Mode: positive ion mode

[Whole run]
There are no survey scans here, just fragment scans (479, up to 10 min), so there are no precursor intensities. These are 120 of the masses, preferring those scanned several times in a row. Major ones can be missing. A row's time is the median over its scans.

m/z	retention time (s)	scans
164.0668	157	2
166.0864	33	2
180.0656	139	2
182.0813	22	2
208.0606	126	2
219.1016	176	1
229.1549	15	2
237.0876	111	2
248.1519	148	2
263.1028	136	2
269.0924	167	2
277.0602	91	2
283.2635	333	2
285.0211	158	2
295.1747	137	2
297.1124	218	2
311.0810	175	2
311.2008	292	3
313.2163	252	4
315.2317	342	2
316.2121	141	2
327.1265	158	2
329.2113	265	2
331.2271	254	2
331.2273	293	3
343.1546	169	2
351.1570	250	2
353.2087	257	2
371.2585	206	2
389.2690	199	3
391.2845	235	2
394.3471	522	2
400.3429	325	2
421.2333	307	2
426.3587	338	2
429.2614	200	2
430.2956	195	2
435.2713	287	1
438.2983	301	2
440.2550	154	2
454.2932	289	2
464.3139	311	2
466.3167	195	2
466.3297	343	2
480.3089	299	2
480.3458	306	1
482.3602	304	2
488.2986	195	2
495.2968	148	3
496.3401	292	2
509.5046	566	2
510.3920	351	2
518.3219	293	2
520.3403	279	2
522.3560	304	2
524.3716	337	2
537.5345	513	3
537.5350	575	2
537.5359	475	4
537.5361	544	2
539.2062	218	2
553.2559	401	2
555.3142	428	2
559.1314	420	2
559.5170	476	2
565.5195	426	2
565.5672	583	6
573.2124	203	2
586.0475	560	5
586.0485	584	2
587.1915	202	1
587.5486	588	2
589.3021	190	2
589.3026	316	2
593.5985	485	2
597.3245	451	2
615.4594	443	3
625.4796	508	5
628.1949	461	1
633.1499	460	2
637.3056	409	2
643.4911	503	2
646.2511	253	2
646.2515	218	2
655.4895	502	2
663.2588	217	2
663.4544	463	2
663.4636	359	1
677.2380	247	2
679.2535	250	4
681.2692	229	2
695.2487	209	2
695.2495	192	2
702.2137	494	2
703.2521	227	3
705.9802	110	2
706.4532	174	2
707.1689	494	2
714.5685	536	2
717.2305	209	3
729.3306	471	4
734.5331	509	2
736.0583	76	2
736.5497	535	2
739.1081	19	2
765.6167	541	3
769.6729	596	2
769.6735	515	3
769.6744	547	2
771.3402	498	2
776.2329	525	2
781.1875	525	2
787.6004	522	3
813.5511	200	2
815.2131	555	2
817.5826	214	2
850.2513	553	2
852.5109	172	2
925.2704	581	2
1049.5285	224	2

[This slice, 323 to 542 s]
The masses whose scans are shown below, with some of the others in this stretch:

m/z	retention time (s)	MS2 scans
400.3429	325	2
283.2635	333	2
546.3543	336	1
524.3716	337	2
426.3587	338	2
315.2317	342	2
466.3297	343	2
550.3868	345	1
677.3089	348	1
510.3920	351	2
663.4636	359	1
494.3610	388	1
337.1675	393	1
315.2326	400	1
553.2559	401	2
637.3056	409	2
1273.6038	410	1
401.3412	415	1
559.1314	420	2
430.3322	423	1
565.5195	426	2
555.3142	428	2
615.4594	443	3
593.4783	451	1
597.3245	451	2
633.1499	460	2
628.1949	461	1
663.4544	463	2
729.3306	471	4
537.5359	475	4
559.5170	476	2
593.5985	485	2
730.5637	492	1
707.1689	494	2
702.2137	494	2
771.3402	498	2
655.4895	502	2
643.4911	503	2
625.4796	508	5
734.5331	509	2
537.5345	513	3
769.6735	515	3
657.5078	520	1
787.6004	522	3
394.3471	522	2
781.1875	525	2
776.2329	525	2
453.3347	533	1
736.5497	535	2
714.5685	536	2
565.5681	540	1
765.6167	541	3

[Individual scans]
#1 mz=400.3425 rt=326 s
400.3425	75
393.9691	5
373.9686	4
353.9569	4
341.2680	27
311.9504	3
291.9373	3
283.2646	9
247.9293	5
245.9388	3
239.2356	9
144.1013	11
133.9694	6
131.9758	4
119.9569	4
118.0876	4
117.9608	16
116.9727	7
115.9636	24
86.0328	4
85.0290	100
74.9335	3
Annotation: Lipid: CAR 16:0 (C23H45NO4, [M+H]+). The spectrum gives chain length, not branching or attachment site.
Fragment ions: 85.0290 C4H5O2+ | 144.1013 C7H14NO2+ | 341.2680 C20H37O4+ (loss of C3H9N) | 400.3425 C23H46NO4+ precursor

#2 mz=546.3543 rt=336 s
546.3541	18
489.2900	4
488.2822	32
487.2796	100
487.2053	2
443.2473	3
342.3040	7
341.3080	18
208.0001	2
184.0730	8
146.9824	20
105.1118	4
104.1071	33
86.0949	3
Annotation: C26H54NO7P, seen as [M+Na]+: LPC 18:0. Branching and the place of the chain on the backbone are not determined.
Fragment ions: 104.1071 C5H14NO+ | 146.9824 C2H5NaO4P+ | 341.3080 C24H39N+• | 487.2796 C23H45NaO7P+ (loss of C3H9N) | 546.3541 C26H54NNaO7P+ precursor

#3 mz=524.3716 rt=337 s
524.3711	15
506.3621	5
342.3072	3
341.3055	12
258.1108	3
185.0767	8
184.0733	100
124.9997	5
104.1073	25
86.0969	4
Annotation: Elutes with scan 2, and together they fit one molecule, C26H54NO7P, as [M+Na]+ there and [M+H]+ here. Lipid: LPC 18:0 (C26H54NO7P, [M+H]+). Branching and the place of the chain on the backbone are not determined.
Fragment ions: 104.1073 C5H14NO+ | 124.9997 C2H6O4P+ | 184.0733 C5H15NO4P+ | 341.3055 C21H41O3+ | 506.3621 C26H53NO6P+ (loss of H2O) | 524.3711 C26H55NO7P+ precursor

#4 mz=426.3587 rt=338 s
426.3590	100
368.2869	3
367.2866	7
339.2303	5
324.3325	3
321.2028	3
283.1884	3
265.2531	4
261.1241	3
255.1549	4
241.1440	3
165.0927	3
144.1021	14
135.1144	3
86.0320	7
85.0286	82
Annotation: CAR 18:1, C25H47NO4, [M+H]+ (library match).
Fragment ions: 85.0286 C4H5O2+ | 144.1021 C7H14NO2+ | 241.1440 C13H21O4+ | 265.2531 C18H33O+ | 426.3590 C25H48NO4+ precursor

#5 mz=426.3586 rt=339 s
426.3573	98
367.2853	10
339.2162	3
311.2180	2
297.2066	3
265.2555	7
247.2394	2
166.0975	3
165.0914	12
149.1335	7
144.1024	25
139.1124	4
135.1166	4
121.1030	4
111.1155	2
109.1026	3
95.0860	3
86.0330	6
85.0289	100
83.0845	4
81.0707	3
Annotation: Fragments are those of a acylcarnitine. Mass fits CAR 18:1, C25H47NO4, as [M+H]+. Double-bond position and branching are not determined.
Fragment ions: 85.0289 C4H5O2+ | 139.1124 C9H15O+ | 144.1024 C7H14NO2+ | 149.1335 C11H17+ | 165.0914 C10H13O2+ | 367.2853 C22H39O4+ (loss of C3H9N) | 426.3573 C25H48NO4+ precursor

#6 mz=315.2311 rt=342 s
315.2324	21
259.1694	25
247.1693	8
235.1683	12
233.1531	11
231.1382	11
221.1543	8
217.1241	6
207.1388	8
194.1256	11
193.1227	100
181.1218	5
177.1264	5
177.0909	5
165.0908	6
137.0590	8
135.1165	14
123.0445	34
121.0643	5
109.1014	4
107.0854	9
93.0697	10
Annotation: C21H31O2+; most likely C21H30O2 as [M+H]+. No structure assigned. (p = 0.92).
Candidates for C21H30O2 [M+H]+, with the chance of each: delta9-Tetrahydrocannabinol, CCCCCc1cc(O)c2c(c1)OC(C)(C)C1CCC(C)=CC21, p=0.20 | Cannabidiol, C=C(C)C1CCC(C)=CC1c1c(O)cc(CCCCC)cc1O, p=0.19 | Isotetrahydrocannabinol, C=C(C)C1CCC2(C)CC1c1c(O)cc(CCCCC)cc1O2, p=0.04 | C=C(C)C1CCC=C(C)C1c1c(O)cc(CCCCC)cc1O, p=0.04 | CC=CC1CCC(C)=CC1c1c(O)cc(CCCCC)cc1O, p=0.04 | other, p=0.49
Fragment ions: 93.0697 C7H9+ | 107.0854 C8H11+ | 109.1014 C8H13+ | 121.0643 C8H9O+ | 123.0445 C7H7O2+ | 135.1165 C10H15+ | 137.0590 C8H9O2+ | 165.0908 C10H13O2+ | 177.0909 C11H13O2+ | 181.1218 C11H17O2+ | 193.1227 C12H17O2+ | 207.1388 C13H19O2+ | 221.1543 C14H21O2+ (loss of C7H10) | 231.1382 C15H19O2+ (loss of C6H12) | 233.1531 C15H21O2+ (loss of C6H10) | 247.1693 C16H23O2+ (loss of C5H8) | 259.1694 C17H23O2+ (loss of C4H8) | 315.2324 C21H31O2+ precursor

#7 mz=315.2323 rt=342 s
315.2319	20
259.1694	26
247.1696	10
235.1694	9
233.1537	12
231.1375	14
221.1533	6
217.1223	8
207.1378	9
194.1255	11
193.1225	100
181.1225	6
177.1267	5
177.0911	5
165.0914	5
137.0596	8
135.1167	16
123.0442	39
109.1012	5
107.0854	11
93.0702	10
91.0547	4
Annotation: C21H31O2+; most likely C21H30O2 as [M+H]+. No structure assigned. (p = 0.99).
Candidates for C21H30O2 [M+H]+, with the chance of each: Cannabidiol, C=C(C)C1CCC(C)=CC1c1c(O)cc(CCCCC)cc1O, p=0.17 | delta9-Tetrahydrocannabinol, CCCCCc1cc(O)c2c(c1)OC(C)(C)C1CCC(C)=CC21, p=0.15 | Abnormal cannabidiol, C=C(C)C1CCC(C)=CC1c1c(O)cc(O)cc1CCCCC, p=0.08 | Isotetrahydrocannabinol, C=C(C)C1CCC2(C)CC1c1c(O)cc(CCCCC)cc1O2, p=0.06 | CC=CC1CCC(C)=CC1c1c(O)cc(CCCCC)cc1O, p=0.04 | other, p=0.50
Fragment ions: 91.0547 C7H7+ | 93.0702 C7H9+ | 107.0854 C8H11+ | 109.1012 C8H13+ | 123.0442 C7H7O2+ | 135.1167 C10H15+ | 137.0596 C8H9O2+ | 165.0914 C10H13O2+ | 177.0911 C11H13O2+ | 177.1267 C12H17O+ | 181.1225 C11H17O2+ | 193.1225 C12H17O2+ | 207.1378 C13H19O2+ | 217.1223 C14H17O2+ (loss of C7H14) | 221.1533 C14H21O2+ (loss of C7H10) | 231.1375 C15H19O2+ (loss of C6H12) | 233.1537 C15H21O2+ (loss of C6H10) | 235.1694 C15H23O2+ (loss of C6H8) | 247.1696 C16H23O2+ (loss of C5H8) | 259.1694 C17H23O2+ (loss of C4H8) | 315.2319 C21H31O2+ precursor

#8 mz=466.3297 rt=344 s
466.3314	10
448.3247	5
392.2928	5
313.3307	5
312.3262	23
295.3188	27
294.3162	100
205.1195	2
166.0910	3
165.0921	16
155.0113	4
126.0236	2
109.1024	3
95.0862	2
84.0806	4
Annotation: C23H49NO6P+; most likely C23H48NO6P as [M+H]+. No structure assigned. (p = 0.97).
Candidates for C23H48NO6P [M+H]+, with the chance of each: CCCCCCCCC=CCCCCCCCCNCCOP(=O)(O)OCC(O)CO (in silico), p=0.09 | other, p=0.91
Fragment ions: 84.0806 C5H10N+ | 165.0921 C10H13O2+ | 294.3162 C20H40N+ | 312.3262 C20H42NO+ | 392.2928 C20H43NO4P+ (loss of C3H6O2) | 466.3314 C23H49NO6P+ precursor

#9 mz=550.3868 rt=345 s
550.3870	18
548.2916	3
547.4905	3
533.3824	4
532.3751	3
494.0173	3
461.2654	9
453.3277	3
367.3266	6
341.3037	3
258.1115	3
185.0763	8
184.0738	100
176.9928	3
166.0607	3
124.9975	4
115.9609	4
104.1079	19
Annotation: [M+H]+ of LPC 20:1, C28H56NO7P (rule-based lipid annotation). The chain is known only by its carbons and double bonds.
Fragment ions: 104.1079 C5H14NO+ | 184.0738 C5H15NO4P+ | 550.3870 C28H57NO7P+ precursor

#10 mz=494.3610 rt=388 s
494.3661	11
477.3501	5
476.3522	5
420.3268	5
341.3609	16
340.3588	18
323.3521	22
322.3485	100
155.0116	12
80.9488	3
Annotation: Composition C25H53NO6P+; not identified further.

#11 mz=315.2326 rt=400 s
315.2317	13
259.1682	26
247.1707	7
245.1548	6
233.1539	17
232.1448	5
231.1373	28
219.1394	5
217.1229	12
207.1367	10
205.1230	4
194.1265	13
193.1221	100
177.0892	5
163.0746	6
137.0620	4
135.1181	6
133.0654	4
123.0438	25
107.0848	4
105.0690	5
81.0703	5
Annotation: C21H31O2+; most likely C21H30O2 as [M+H]+. No structure assigned. (p = 0.97).
Candidates for C21H30O2 [M+H]+, with the chance of each: Cannabidiol, C=C(C)C1CCC(C)=CC1c1c(O)cc(CCCCC)cc1O, p=0.17 | delta9-Tetrahydrocannabinol, CCCCCc1cc(O)c2c(c1)OC(C)(C)C1CCC(C)=CC21, p=0.15 | Abnormal cannabidiol, C=C(C)C1CCC(C)=CC1c1c(O)cc(O)cc1CCCCC, p=0.08 | Isotetrahydrocannabinol, C=C(C)C1CCC2(C)CC1c1c(O)cc(CCCCC)cc1O2, p=0.06 | CC=CC1CCC(C)=CC1c1c(O)cc(CCCCC)cc1O, p=0.04 | other, p=0.50
Fragment ions: 81.0703 C6H9+ | 105.0690 C8H9+ | 107.0848 C8H11+ | 123.0438 C7H7O2+ | 163.0746 C10H11O2+ | 193.1221 C12H17O2+ | 217.1229 C14H17O2+ (loss of C7H14) | 231.1373 C15H19O2+ (loss of C6H12) | 233.1539 C15H21O2+ (loss of C6H10) | 245.1548 C16H21O2+ (loss of C5H10) | 315.2317 C21H31O2+ precursor

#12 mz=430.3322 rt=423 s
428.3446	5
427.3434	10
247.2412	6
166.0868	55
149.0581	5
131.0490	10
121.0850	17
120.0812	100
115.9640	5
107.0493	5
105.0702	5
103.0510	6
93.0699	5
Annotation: C27H44NO3+; most likely C27H43NO3 as [M+H]+. No structure assigned. (p = 0.98).
Fragment ions: 93.0699 C7H9+ | 105.0702 C8H9+ | 107.0493 C7H7O+ | 120.0812 C8H10N+ | 131.0490 C9H7O+ | 166.0868 C9H12NO2+

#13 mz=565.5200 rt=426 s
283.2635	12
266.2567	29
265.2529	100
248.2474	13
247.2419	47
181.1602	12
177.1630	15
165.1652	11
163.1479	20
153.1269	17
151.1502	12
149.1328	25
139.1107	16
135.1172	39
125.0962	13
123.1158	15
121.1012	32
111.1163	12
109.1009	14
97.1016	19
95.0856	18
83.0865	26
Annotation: Composition C36H69O4+; not identified further. (p = 1.00). Class: Fatty Acyls.
Fragment ions: 83.0865 C6H11+ | 95.0856 C7H11+ | 97.1016 C7H13+ | 109.1009 C8H13+ | 111.1163 C8H15+ | 121.1012 C9H13+ | 125.0962 C8H13O+ | 135.1172 C10H15+ | 149.1328 C11H17+ | 153.1269 C10H17O+ | 163.1479 C12H19+ | 247.2419 C18H31+ | 265.2529 C18H33O+ | 283.2635 C18H35O2+

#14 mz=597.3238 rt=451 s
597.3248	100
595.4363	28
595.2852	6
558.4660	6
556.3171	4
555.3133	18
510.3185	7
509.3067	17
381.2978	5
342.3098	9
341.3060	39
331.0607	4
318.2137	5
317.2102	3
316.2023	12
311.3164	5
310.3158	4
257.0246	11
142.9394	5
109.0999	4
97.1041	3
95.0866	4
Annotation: Best ion formula, uncertain: C29H50NaO11+. A better scan would help confirm this.

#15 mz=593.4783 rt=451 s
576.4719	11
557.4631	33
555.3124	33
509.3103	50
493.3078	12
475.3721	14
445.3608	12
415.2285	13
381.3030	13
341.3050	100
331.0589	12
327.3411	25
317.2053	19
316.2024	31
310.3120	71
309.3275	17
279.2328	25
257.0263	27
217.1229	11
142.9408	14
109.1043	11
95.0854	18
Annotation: Best ion formula, uncertain: C36H65O6+. Much of the strong signal is not assigned to this ion.

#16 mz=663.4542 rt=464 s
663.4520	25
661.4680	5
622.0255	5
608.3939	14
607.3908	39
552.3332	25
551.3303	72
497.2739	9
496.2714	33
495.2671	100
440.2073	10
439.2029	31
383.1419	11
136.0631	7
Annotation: Neutral formula C42H63O4P ([M+H]+); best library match Tris(2,4-di-tert-butylphenyl)phosphate, SMILES CC(C)(C)c1ccc(OP(=O)(Oc2ccc(C(C)(C)C)cc2C(C)(C)C)Oc2ccc(C(C)(C)C)cc2C(C)(C)C)c(C(C)(C)C)c1.
Fragment ions: 383.1419 C22H24O4P+ | 439.2029 C26H32O4P+ | 495.2671 C30H40O4P+ | 551.3303 C34H48O4P+ | 607.3908 C38H56O4P+ (loss of C4H8) | 663.4520 C42H64O4P+ precursor

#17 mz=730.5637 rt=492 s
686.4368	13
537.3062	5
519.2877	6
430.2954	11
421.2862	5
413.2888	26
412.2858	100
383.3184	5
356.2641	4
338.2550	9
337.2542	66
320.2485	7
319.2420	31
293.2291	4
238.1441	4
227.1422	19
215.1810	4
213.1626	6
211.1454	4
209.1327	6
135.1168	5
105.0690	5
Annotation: C44H76NO7+; most likely C44H75NO7 as [M+H]+. No structure assigned. (p = 0.91).
Candidates for C44H75NO7 [M+H]+, with the chance of each: CCCCCCCCC=CCCCCCCCC(=O)OC1CCC2(C)C(C1)CC(O)C1C2CC(O)C2(C)C(C(C)CCC(=O)NCC(=O)O)CCC12 (in silico), p=0.18 | CCCCCCCCC=CCCCCCCCC(=O)OC1CC2C(C(O)CC3CC(O)CCC32C)C2CCC(C(C)CCC(=O)NCC(=O)O)C12C (in silico), p=0.04 | other, p=0.78
Fragment ions: 105.0690 C8H9+ | 135.1168 C10H15+ | 209.1327 C16H17+ | 238.1441 C13H20NO3+ | 319.2420 C24H31+ | 337.2542 C24H33O+ | 412.2858 C26H38NO3+ | 430.2954 C26H40NO4+

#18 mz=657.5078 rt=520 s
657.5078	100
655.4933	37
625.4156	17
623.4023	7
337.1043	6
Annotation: Best ion formula, uncertain: C39H70NaO6+.

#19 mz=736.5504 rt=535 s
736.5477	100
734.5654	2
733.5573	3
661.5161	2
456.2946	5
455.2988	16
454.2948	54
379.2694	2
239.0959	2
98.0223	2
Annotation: C44H75NNaO6+; most likely C44H75NO6 as [M+Na]+. No structure assigned. (p = 0.95).
Candidates for C44H75NO6 [M+Na]+, with the chance of each: CCCCCCCCC=CCCCCCCCC(=O)OC1CCC2(C)C(CCC3C2CC(O)C2(C)C(C(C)CCC(=O)NCC(=O)O)CCC32)C1 (in silico), p=0.08 | CCCCCCCCC=CCCCCCCCC(=O)OC1CC2C(CCC3CC(O)CCC32C)C2CCC(C(C)CCC(=O)NCC(=O)O)C12C (in silico), p=0.05 | CCCCCCCCC=CCCCCCCCC(=O)OC1CC2CC(O)CCC2(C)C2CCC3(C)C(C(C)CCC(=O)NCC(=O)O)CCC3C12 (in silico), p=0.03 | other, p=0.84

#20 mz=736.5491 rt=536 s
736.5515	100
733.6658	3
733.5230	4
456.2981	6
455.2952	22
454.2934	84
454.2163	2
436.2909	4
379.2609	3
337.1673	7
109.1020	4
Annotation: C44H75NNaO6+; most likely C44H75NO6 as [M+Na]+. No structure assigned. (p = 0.94).
Candidates for C44H75NO6 [M+Na]+, with the chance of each: CCCCCCCCC=CCCCCCCCC(=O)OC1CCC2(C)C(CCC3C2CC(O)C2(C)C(C(C)CCC(=O)NCC(=O)O)CCC32)C1 (in silico), p=0.08 | CCCCCCCCC=CCCCCCCCC(=O)OC1CC2C(CCC3CC(O)CCC32C)C2CCC(C(C)CCC(=O)NCC(=O)O)C12C (in silico), p=0.05 | CCCCCCCCC=CCCCCCCCC(=O)OC1CC2CC(O)CCC2(C)C2CCC3(C)C(C(C)CCC(=O)NCC(=O)O)CCC3C12 (in silico), p=0.03 | other, p=0.84
Fragment ions: 109.1020 C8H13+ | 454.2934 C26H41NNaO4+ | 736.5515 C44H75NNaO6+ precursor

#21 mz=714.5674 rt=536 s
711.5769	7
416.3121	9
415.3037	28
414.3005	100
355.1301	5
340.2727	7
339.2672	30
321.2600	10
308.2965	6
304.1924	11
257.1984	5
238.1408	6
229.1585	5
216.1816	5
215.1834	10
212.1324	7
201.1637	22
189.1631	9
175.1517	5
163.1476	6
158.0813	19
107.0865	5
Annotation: Comes out with scan 19, and together they fit one molecule, C44H75NO6, as [M+Na]+ there and [M+H]+ here. That would make the ion C44H76NO6+.
Candidates for C44H75NO6 [M+H]+, with the chance of each: CCCCCCCCC=CCCCCCCCC(=O)OC1CCC2(C)C(CCC3C2CC(O)C2(C)C(C(C)CCC(=O)NCC(=O)O)CCC32)C1 (in silico), p=0.10 | CCCCCCCCC=CCCCCCCCC(=O)OC1CC2C(CCC3CC(O)CCC32C)C2CCC(C(C)CCC(=O)NCC(=O)O)C12C (in silico), p=0.03 | other, p=0.87
Fragment ions: 107.0865 C8H11+ | 158.0813 C7H12NO3+ | 163.1476 C12H19+ | 189.1631 C14H21+ | 201.1637 C15H21+ | 229.1585 C16H21O+ | 414.3005 C26H40NO3+

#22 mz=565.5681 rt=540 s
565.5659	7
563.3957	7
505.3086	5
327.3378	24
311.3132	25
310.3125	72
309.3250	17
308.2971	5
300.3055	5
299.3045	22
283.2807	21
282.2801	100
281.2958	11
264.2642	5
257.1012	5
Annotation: Best ion formula, uncertain: C36H73N2O2+. A better scan would help confirm this.

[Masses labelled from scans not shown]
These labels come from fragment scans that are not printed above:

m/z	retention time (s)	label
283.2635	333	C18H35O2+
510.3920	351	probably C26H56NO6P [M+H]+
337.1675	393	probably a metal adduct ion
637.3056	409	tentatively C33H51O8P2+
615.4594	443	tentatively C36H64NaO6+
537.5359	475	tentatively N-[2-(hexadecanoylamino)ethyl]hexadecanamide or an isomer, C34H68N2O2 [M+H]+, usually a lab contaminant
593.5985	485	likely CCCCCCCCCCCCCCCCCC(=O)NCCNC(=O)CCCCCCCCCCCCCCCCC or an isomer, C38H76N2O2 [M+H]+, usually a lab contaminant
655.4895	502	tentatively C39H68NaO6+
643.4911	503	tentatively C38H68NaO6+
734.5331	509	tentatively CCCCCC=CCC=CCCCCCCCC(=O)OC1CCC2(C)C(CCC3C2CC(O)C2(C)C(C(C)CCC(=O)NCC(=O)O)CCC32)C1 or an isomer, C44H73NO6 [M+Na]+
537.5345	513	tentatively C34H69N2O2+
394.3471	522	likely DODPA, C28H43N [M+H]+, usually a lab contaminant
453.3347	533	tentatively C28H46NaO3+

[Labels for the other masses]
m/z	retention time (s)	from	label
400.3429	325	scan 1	CAR 16:0, C23H45NO4 [M+H]+
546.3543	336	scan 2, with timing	probably [M+Na]+ of the molecule that gives 524.3716 (LPC 18:0)
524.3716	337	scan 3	LPC 18:0, C26H54NO7P [M+H]+
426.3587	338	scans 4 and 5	putatively CAR 18:1, C25H47NO4 [M+H]+
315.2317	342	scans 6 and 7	probably C21H30O2 [M+H]+
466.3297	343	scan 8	probably C23H48NO6P [M+H]+
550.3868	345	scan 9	LPC 20:1, C28H56NO7P [M+H]+
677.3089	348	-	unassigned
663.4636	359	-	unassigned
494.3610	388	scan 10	probably C25H53NO6P+
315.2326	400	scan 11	probably C21H30O2 [M+H]+
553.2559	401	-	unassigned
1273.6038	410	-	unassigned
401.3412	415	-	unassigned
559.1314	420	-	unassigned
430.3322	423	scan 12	probably C27H43NO3 [M+H]+
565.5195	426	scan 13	C36H69O4+
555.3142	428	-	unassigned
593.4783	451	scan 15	tentatively C36H65O6+ (the spectrum may be mixed)
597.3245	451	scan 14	tentatively C29H50NaO11+
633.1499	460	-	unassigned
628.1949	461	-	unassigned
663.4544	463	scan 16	putatively Tris(2,4-di-tert-butylphenyl)phosphate, C42H63O4P [M+H]+, usually a lab contaminant
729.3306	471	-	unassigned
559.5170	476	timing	probably [M+Na]+ of the molecule that gives 537.5359 (tentatively N-[2-(hexadecanoylamino)ethyl]hexadecanamide or an isomer), usually a lab contaminant
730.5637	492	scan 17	probably C44H75NO7 [M+H]+
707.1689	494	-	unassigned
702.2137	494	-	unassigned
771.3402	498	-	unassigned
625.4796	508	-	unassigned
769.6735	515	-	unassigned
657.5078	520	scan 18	tentatively C39H70NaO6+
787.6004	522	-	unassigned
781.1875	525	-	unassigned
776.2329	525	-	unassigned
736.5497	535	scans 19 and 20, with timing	probably [M+Na]+ of the molecule that gives 714.5685 (C44H75NO6)
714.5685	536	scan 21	probably C44H75NO6 [M+H]+
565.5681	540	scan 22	tentatively C36H73N2O2+
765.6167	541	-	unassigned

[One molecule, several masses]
- At 337 s, 2 masses probably come from one molecule, LPC 18:0 (C26H54NO7P): 524.3716 [M+H]+ and 546.3543 [M+Na]+.
- At 475 s, 2 masses probably come from one molecule, tentatively N-[2-(hexadecanoylamino)ethyl]hexadecanamide or an isomer (C34H68N2O2), usually a lab contaminant: 537.5359 [M+H]+ and 559.5170 [M+Na]+.
- At 536 s, 2 masses probably come from one molecule, C44H75NO6: 714.5685 [M+H]+ and 736.5497 [M+Na]+.